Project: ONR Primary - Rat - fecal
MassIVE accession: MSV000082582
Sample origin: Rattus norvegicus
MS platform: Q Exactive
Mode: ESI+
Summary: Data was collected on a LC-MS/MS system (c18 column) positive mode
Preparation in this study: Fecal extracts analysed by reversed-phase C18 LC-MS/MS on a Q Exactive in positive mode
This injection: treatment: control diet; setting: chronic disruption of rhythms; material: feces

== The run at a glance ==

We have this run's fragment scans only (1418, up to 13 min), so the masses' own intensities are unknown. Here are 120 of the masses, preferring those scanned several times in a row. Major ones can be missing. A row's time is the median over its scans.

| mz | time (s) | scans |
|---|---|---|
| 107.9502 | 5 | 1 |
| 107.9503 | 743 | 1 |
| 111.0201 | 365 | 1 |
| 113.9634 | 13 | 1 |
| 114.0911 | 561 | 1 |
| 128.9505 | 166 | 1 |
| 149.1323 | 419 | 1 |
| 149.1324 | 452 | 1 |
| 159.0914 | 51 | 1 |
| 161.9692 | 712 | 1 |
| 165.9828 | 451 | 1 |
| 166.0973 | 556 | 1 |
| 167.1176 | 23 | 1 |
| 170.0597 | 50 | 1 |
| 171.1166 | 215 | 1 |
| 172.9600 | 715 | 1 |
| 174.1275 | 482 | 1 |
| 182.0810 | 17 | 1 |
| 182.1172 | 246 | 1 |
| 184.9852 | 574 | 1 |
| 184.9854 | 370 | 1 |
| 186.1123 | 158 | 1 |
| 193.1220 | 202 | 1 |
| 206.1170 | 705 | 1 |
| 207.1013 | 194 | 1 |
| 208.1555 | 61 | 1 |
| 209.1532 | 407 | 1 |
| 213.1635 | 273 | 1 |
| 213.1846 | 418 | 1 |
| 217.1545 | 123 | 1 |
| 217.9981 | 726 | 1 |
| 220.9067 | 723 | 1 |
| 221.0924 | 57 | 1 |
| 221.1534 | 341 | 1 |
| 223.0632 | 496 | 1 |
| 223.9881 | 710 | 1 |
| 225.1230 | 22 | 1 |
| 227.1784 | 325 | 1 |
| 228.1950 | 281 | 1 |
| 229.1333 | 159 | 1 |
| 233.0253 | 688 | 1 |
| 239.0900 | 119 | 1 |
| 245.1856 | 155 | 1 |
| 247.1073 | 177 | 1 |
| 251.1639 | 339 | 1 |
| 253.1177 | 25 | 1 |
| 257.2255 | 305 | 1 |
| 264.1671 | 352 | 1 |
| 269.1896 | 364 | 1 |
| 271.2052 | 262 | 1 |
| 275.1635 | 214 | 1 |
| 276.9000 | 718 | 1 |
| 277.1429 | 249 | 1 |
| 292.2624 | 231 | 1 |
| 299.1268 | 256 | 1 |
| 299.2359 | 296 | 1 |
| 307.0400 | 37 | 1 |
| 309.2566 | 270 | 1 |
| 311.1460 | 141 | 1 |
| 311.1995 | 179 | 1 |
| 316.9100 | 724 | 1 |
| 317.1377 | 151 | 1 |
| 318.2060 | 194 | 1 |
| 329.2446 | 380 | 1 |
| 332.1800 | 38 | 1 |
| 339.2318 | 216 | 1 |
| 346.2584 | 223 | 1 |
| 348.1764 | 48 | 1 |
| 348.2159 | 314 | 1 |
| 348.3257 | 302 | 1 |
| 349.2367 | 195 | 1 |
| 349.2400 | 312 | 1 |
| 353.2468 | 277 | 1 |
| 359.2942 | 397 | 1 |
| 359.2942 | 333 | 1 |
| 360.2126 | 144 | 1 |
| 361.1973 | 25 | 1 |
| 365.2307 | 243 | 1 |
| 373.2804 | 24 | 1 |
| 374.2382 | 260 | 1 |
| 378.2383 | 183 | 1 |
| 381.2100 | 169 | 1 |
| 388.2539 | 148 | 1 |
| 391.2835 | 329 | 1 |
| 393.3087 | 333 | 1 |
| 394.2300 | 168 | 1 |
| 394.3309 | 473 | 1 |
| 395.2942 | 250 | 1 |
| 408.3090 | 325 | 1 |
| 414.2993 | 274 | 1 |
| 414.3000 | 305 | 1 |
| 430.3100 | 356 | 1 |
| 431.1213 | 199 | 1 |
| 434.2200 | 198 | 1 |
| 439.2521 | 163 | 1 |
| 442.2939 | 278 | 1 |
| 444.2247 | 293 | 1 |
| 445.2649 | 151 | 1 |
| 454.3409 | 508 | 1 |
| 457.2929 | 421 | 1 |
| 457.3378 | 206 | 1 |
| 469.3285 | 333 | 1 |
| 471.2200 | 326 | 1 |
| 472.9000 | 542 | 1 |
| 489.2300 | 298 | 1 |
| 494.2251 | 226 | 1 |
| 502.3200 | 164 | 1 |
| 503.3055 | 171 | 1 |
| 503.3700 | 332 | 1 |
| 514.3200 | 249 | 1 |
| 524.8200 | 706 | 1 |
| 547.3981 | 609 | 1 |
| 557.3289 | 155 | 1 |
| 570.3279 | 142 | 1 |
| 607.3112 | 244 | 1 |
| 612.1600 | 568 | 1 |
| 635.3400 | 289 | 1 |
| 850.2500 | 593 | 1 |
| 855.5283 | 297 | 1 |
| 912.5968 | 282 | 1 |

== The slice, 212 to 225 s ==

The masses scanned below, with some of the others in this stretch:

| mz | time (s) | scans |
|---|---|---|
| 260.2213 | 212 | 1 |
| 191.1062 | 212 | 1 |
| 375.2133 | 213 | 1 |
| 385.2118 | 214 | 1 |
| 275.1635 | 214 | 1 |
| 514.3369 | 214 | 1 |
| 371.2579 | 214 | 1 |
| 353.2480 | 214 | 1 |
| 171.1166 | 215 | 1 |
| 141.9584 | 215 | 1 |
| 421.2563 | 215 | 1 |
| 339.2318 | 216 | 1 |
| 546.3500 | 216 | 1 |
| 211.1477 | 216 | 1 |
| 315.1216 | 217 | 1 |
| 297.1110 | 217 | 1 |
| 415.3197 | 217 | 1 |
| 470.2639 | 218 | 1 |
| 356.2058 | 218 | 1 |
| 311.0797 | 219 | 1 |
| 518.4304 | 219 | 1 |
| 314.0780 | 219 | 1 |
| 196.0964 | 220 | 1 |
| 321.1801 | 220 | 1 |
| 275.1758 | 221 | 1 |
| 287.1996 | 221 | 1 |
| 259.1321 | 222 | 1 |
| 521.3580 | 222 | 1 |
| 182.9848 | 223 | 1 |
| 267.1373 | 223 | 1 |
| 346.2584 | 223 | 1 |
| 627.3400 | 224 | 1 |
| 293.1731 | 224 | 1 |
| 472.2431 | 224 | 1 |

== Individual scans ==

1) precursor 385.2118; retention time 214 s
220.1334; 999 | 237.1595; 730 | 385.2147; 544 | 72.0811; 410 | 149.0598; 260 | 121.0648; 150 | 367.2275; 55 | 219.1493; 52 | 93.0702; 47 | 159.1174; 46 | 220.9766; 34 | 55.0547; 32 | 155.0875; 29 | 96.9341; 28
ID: Candidate ion formulas, none certain: C22H29N2O4+ 0.90. Top candidate: [M+H]+ of C22H28N2O4. Assuming C22H29N2O4+: peaks explained: 237.1595 C13H21N2O2+, 220.1334 C13H18NO2+, 219.1493 C13H19N2O+, 159.1174 C12H15+, 149.0598 C9H9O2+, 121.0648 C8H9O+, 93.0702 C7H9+, 72.0811 C4H10N+. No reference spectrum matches.

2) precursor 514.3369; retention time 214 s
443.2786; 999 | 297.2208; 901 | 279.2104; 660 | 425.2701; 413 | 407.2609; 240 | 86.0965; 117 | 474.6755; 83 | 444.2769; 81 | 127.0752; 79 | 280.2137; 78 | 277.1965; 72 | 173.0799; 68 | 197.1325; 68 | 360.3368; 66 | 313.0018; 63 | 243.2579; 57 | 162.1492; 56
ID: C27H48NO8+; most likely C27H44O8 as [M+NH4]+. No structure assigned. Confidence 0.76.
Fragment ions:
- 127.0752 = C7H11O2+
- 162.1492 = C8H20NO2+
- 173.0799 = C8H13O4+
- 197.1325 = C15H17+
- 279.2104 = C21H27+
- 425.2701 = C27H37O4+
- 443.2786 = C27H39O5+

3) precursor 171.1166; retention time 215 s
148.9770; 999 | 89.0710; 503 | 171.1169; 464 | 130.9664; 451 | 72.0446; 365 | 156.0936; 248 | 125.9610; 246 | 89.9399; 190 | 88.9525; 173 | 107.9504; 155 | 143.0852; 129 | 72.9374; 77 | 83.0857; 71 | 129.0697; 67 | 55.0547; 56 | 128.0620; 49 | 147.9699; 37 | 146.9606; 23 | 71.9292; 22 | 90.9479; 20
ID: Ion formula C13H15+; adduct and structure open. May be an in-source fragment. Some main peaks are unassigned, so the spectrum may be mixed.

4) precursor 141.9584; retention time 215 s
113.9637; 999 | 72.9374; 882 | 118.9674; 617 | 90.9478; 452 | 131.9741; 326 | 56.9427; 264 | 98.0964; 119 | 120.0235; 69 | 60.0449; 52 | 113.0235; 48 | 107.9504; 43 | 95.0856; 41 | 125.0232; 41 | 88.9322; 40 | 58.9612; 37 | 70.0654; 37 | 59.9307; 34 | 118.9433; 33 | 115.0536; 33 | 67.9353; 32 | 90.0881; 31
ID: Reads as inorganic or metal-containing ion. Confidence 0.80.

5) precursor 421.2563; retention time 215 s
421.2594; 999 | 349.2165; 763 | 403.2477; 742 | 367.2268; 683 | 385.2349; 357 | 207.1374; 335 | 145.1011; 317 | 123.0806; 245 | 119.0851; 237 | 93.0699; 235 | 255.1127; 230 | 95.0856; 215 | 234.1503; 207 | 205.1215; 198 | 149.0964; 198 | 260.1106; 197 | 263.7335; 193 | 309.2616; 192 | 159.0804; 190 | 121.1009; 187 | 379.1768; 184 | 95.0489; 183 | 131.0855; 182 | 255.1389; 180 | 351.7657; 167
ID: Losses from the precursor: H2O to 403.2477, 2 H2O to 385.2349. Candidate ion formulas, none certain: C24H37O6+ 0.76. Assuming C24H37O6+: fragment formulas: 403.2477 C24H35O5+, 367.2268 C24H31O3+, 349.2165 C24H29O2+, 207.1374 C13H19O2+, 205.1215 C13H17O2+, 159.0804 C11H11O+, 149.0964 C10H13O+, 145.1011 C11H13+, 131.0855 C10H11+, 123.0806 C8H11O+, 121.1009 C9H13+, 119.0851 C9H11+, 95.0856 C7H11+, 95.0489 C6H7O+, 93.0699 C7H9+. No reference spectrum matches.

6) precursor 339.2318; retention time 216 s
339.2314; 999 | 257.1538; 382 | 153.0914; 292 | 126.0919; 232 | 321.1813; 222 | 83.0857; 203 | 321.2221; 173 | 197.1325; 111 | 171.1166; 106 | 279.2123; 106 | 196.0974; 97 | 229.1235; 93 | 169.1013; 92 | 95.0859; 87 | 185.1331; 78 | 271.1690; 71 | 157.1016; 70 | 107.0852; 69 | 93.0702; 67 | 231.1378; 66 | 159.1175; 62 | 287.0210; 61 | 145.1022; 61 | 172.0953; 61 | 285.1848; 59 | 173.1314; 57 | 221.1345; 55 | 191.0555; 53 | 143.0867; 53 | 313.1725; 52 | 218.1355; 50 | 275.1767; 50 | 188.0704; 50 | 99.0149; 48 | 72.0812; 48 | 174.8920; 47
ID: Ion formula probably C23H31O2+. This scan alone may not settle the call. Confidence 0.72.
Fragment ions:
- 83.0857 = C6H11+
- 93.0702 = C7H9+
- 95.0859 = C7H11+
- 107.0852 = C8H11+
- 153.0914 = C9H13O2+ (C14H18 lost)
- 157.1016 = C12H13+ (C11H18O2 lost)
- 159.1175 = C12H15+ (C11H16O2 lost)
- 169.1013 = C13H13+ (C10H18O2 lost)
- 171.1166 = C13H15+ (C10H16O2 lost)
- 173.1314 = C13H17+ (C10H14O2 lost)
- 185.1331 = C14H17+ (C9H14O2 lost)
- 197.1325 = C15H17+ (C8H14O2 lost)
- 231.1378 = C15H19O2+ (C8H12 lost)
- 257.1538 = C17H21O2+ (C6H10 lost)
- 271.1690 = C18H23O2+ (C5H8 lost)
- 285.1848 = C19H25O2+ (C4H6 lost)
- 321.2221 = C23H29O+ (H2O lost)
- 339.2314 = C23H31O2+ precursor

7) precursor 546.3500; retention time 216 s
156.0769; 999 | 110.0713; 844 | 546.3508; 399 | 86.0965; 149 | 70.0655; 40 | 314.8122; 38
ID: C30H48N3O6+; most likely C30H47N3O6 as [M+H]+. No structure assigned. Confidence 0.97. Likely class: Steroids and steroid derivatives.
Fragment ions:
- 70.0655 = C4H8N+
- 86.0965 = C5H12N+
- 110.0713 = C5H8N3+
- 156.0769 = C6H10N3O2+
- 546.3508 = C30H48N3O6+ precursor
Chance of each structure for C30H47N3O6 [M+H]+:
- 0.11 CC(CCC(=O)O)C1CCC2C3C(O)CC4CC(NC(Cc5cnc[nH]5)C(=O)O)CCC4(C)C3CC(O)C12C
- 0.04 His-CA, CC(CCC(=O)NC(Cc1cnc[nH]1)C(=O)O)C1CCC2C3C(O)CC4CC(O)CCC4(C)C3CC(O)C12C
- 0.04 CC(CCC(=O)c1ncc(CC(N)C(=O)O)[nH]1)C1CCC2C3C(O)CC4CC(O)CCC4(C)C3CC(O)C12C
- 0.81 none of these

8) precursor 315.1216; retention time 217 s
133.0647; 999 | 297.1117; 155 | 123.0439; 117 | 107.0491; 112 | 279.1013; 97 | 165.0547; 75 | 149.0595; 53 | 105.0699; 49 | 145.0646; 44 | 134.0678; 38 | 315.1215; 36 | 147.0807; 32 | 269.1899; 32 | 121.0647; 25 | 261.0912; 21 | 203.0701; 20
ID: C18H19O5+; most likely C18H18O5 as [M+H]+. No structure assigned. Confidence 0.99.
Fragment ions:
- 105.0699 = C8H9+
- 107.0491 = C7H7O+
- 123.0439 = C7H7O2+ (C11H12O3 lost)
- 133.0647 = C9H9O+ (C9H10O4 lost)
- 145.0646 = C10H9O+ (C8H10O4 lost)
- 149.0595 = C9H9O2+ (C9H10O3 lost)
- 165.0547 = C9H9O3+ (C9H10O2 lost)
- 279.1013 = C18H15O3+ (2 H2O lost)
- 297.1117 = C18H17O4+ (H2O lost)
- 315.1215 = C18H19O5+ precursor
Chance of each structure for C18H18O5 [M+H]+:
- 0.26 5-Hydroxyenterolactone, O=C1OCC(Cc2cccc(O)c2)C1Cc1cc(O)cc(O)c1
- 0.10 4'-Hydroxyenterolactone, O=C1OCC(Cc2ccc(O)c(O)c2)C1Cc1cccc(O)c1
- 0.08 4-Hydroxyenterolactone, O=C1OCC(Cc2cccc(O)c2)C1Cc1ccc(O)c(O)c1
- 0.04 6'-Hydroxyenterolactone, O=C1OCC(Cc2cc(O)ccc2O)C1Cc1cccc(O)c1
- 0.04 6-Hydroxyenterolactone, O=C1OCC(Cc2cccc(O)c2)C1Cc1cc(O)ccc1O
- 0.48 none of these

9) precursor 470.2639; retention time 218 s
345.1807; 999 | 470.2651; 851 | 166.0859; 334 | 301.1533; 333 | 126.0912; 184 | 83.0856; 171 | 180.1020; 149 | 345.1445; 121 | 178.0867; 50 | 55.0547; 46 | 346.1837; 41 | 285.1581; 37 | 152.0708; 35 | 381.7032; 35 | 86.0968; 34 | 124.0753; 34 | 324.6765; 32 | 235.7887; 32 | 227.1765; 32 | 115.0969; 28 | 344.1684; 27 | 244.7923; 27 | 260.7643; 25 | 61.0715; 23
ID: Ion formula probably C26H36N3O5+. May be an in-source fragment. Confidence 0.89.
Fragment ions:
- 55.0547 = C4H7+
- 83.0856 = C6H11+
- 126.0912 = C7H12NO+
- 166.0859 = C9H12NO2+
- 178.0867 = C10H12NO2+
- 180.1020 = C10H14NO2+
- 301.1533 = C17H21N2O3+ (C9H15NO2 lost)
- 345.1445 = C18H21N2O5+ (C8H15N lost)
- 345.1807 = C19H25N2O4+ (C7H11NO lost)
- 470.2651 = C26H36N3O5+ precursor

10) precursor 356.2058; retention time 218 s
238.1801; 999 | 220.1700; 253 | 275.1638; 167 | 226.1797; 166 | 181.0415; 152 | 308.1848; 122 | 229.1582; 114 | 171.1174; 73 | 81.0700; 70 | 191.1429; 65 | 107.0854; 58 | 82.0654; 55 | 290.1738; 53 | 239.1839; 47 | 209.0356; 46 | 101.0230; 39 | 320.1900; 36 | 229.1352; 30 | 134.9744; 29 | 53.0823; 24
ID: C18H30NO6+; most likely C18H29NO6 as [M+H]+. No structure assigned. Confidence 0.70.
Fragment ions:
- 81.0700 = C6H9+
- 82.0654 = C5H8N+
- 107.0854 = C8H11+
- 171.1174 = C13H15+
- 191.1429 = C13H19O+ (C5H11NO5 lost)
- 220.1700 = C14H22NO+ (C4H8O5 lost)
- 226.1797 = C13H24NO2+ (C5H6O4 lost)
- 229.1582 = C16H21O+
- 238.1801 = C14H24NO2+ (C4H6O4 lost)
- 275.1638 = C17H23O3+
- 290.1738 = C17H24NO3+
- 308.1848 = C17H26NO4+ (CH4O2 lost)

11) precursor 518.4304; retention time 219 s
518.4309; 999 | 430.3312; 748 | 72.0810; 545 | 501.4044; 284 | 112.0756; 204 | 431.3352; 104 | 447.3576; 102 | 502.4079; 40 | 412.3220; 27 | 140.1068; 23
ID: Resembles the [M+H]+ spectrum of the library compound (CC(CCC(=O)NCCCNCCCCN)C1CCC2C3C(O)CC4CC(O)CCC4(C)C3CCC12C, m/z 520.4473); the precursor differs by -H2. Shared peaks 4, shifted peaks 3. Ion C31H56N3O3+, neutral C31H55N3O3. Probably two fewer hydrogens (one more ring or double bond); the site is not known. Treat the relationship as a lead only.
Fragment ions:
- 72.0810 = C4H10N+
- 112.0756 = C6H10NO+
- 430.3312 = C27H44NO3+ (C4H12N2 lost)
- 501.4044 = C31H53N2O3+ (NH3 lost)
- 518.4309 = C31H56N3O3+ precursor

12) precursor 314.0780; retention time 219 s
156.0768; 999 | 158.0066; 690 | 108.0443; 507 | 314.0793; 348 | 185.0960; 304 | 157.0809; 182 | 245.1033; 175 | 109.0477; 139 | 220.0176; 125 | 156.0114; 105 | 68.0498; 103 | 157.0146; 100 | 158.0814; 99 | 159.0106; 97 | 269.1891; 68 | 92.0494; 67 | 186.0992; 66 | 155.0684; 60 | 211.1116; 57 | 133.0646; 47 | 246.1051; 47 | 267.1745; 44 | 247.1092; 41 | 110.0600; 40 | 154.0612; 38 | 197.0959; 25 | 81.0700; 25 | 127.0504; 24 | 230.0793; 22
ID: Small ions: 158.0814 C7H12NO3+, 156.0768 C6H10N3O2+, 108.0443 C6H6NO+, 92.0494 C6H6N+, 68.0498 C4H6N+. No confident formula. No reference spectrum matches.

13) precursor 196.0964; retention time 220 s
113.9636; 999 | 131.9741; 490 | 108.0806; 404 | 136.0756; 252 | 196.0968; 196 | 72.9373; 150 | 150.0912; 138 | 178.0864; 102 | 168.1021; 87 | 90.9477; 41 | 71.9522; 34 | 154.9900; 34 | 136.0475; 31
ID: Ion formula probably C10H14NO3+. The call may need more than this one scan. Some main peaks are unassigned, so the spectrum may be mixed.

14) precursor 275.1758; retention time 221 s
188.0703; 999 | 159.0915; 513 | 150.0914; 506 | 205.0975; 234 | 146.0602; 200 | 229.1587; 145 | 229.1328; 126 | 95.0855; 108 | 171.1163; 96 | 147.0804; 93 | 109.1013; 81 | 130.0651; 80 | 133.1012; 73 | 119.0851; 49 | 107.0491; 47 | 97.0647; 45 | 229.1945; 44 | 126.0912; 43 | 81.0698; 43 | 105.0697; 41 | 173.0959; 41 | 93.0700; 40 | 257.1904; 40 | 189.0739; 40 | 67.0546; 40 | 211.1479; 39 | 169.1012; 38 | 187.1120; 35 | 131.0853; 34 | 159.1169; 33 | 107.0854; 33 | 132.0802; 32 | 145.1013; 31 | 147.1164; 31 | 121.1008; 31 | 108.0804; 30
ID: Ion formula probably C16H23N2O2+. This scan alone may not settle the call. Confidence 0.71.
Fragment ions:
- 81.0698 = C6H9+ (C10H14N2O2 lost)
- 93.0700 = C7H9+ (C9H14N2O2 lost)
- 95.0855 = C7H11+ (C9H12N2O2 lost)
- 97.0647 = C6H9O+ (C10H14N2O lost)
- 105.0697 = C8H9+ (C8H14N2O2 lost)
- 107.0491 = C7H7O+ (C9H16N2O lost)
- 109.1013 = C8H13+ (C8H10N2O2 lost)
- 119.0851 = C9H11+ (C7H12N2O2 lost)
- 126.0912 = C7H12NO+ (C9H11NO lost)
- 130.0651 = C9H8N+ (C7H15NO2 lost)
- 133.1012 = C10H13+ (C6H10N2O2 lost)
- 146.0602 = C9H8NO+ (C7H15NO lost)
- 147.0804 = C10H11O+ (C6H12N2O lost)
- 150.0914 = C9H12NO+ (C7H11NO lost)
- 159.0915 = C10H11N2+ (C6H12O2 lost)
- 171.1163 = C13H15+ (C3H8N2O2 lost)
- 173.0959 = C12H13O+ (C4H10N2O lost)
- 188.0703 = C11H10NO2+ (C5H13N lost)
- 205.0975 = C11H13N2O2+ (C5H10 lost)
- 229.1328 = C14H17N2O+ (C2H6O lost)

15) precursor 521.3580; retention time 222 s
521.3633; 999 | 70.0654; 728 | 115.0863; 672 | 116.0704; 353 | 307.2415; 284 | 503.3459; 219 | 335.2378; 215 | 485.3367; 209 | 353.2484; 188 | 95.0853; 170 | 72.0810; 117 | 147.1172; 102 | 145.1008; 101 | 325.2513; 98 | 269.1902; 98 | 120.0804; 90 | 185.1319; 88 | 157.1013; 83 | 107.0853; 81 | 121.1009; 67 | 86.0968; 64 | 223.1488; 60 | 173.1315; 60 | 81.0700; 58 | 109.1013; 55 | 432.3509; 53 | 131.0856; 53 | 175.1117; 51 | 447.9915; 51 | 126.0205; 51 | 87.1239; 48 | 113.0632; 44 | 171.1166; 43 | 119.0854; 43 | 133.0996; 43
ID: Losses from the precursor: 2 H2O to 485.3367. Small ions: 171.1166 C13H15+, 157.1013 C12H13+, 147.1172 C11H15+, 145.1008 C11H13+, 131.0856 C10H11+, 121.1009 C9H13+, 120.0804 C8H10N+, 119.0854 C9H11+, 116.0704 C5H10NO2+, 115.0863 C5H11N2O+, 109.1013 C8H13+, 107.0853 C8H11+, 95.0853 C7H11+, 86.0968 C5H12N+, 81.0700 C6H9+, 72.0810 C4H10N+, 70.0654 C4H8N+. Commonly read as 70.0654 (proline immonium), though other structures fit. No confident formula. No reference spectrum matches. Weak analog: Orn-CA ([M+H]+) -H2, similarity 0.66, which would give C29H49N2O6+.

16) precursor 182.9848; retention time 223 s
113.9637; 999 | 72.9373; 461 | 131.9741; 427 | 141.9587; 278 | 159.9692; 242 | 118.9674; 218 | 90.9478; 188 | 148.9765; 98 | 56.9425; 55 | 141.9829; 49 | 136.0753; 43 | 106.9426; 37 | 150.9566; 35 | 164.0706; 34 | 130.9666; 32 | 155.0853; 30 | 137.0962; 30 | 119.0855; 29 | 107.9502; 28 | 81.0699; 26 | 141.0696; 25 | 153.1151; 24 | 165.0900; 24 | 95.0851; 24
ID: Reads as inorganic or metal-containing ion. Confidence 0.80.

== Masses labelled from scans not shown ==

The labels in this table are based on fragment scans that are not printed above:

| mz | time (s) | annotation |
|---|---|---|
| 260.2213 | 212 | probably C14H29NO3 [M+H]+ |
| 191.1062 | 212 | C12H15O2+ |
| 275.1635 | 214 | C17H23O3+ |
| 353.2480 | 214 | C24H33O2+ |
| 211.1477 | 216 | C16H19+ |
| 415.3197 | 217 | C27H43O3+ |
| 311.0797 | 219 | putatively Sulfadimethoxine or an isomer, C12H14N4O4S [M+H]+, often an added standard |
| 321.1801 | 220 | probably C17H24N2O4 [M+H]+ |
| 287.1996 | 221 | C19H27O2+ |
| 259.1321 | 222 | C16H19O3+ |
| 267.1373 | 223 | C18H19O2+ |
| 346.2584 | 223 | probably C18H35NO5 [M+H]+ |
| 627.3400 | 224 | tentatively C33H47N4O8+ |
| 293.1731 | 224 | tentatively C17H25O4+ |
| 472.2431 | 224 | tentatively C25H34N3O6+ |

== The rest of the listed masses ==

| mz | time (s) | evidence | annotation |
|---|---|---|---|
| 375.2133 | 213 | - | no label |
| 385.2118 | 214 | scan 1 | no label |
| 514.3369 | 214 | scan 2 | probably C27H44O8 [M+NH4]+ |
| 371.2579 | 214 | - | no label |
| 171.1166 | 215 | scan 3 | probably C13H15+ (the spectrum may be mixed) |
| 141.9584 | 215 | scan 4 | probably an inorganic or metal-containing ion |
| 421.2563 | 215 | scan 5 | no label |
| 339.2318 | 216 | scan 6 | tentatively C23H31O2+ |
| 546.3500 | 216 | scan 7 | probably C30H47N3O6 [M+H]+ |
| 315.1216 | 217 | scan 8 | probably C18H18O5 [M+H]+ |
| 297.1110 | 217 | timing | probably [M+H-H2O]+ of the molecule that gives 315.1216 (C18H18O5) |
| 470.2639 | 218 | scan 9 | tentatively C26H36N3O5+ |
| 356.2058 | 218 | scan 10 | probably C18H29NO6 [M+H]+ |
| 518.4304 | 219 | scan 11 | probably C31H55N3O3 [M+H]+ |
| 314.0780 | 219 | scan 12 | no label |
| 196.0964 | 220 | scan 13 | tentatively C10H14NO3+ (the spectrum may be mixed) |
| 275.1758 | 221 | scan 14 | tentatively C16H23N2O2+ |
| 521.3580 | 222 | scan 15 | no label |
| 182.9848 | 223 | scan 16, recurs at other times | probably an inorganic or metal-containing ion (perhaps background, or a peak's tail) |

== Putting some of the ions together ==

- At 217 s, 2 masses probably come from one molecule, C18H18O5: 315.1216 [M+H]+ and 297.1110 [M+H-H2O]+.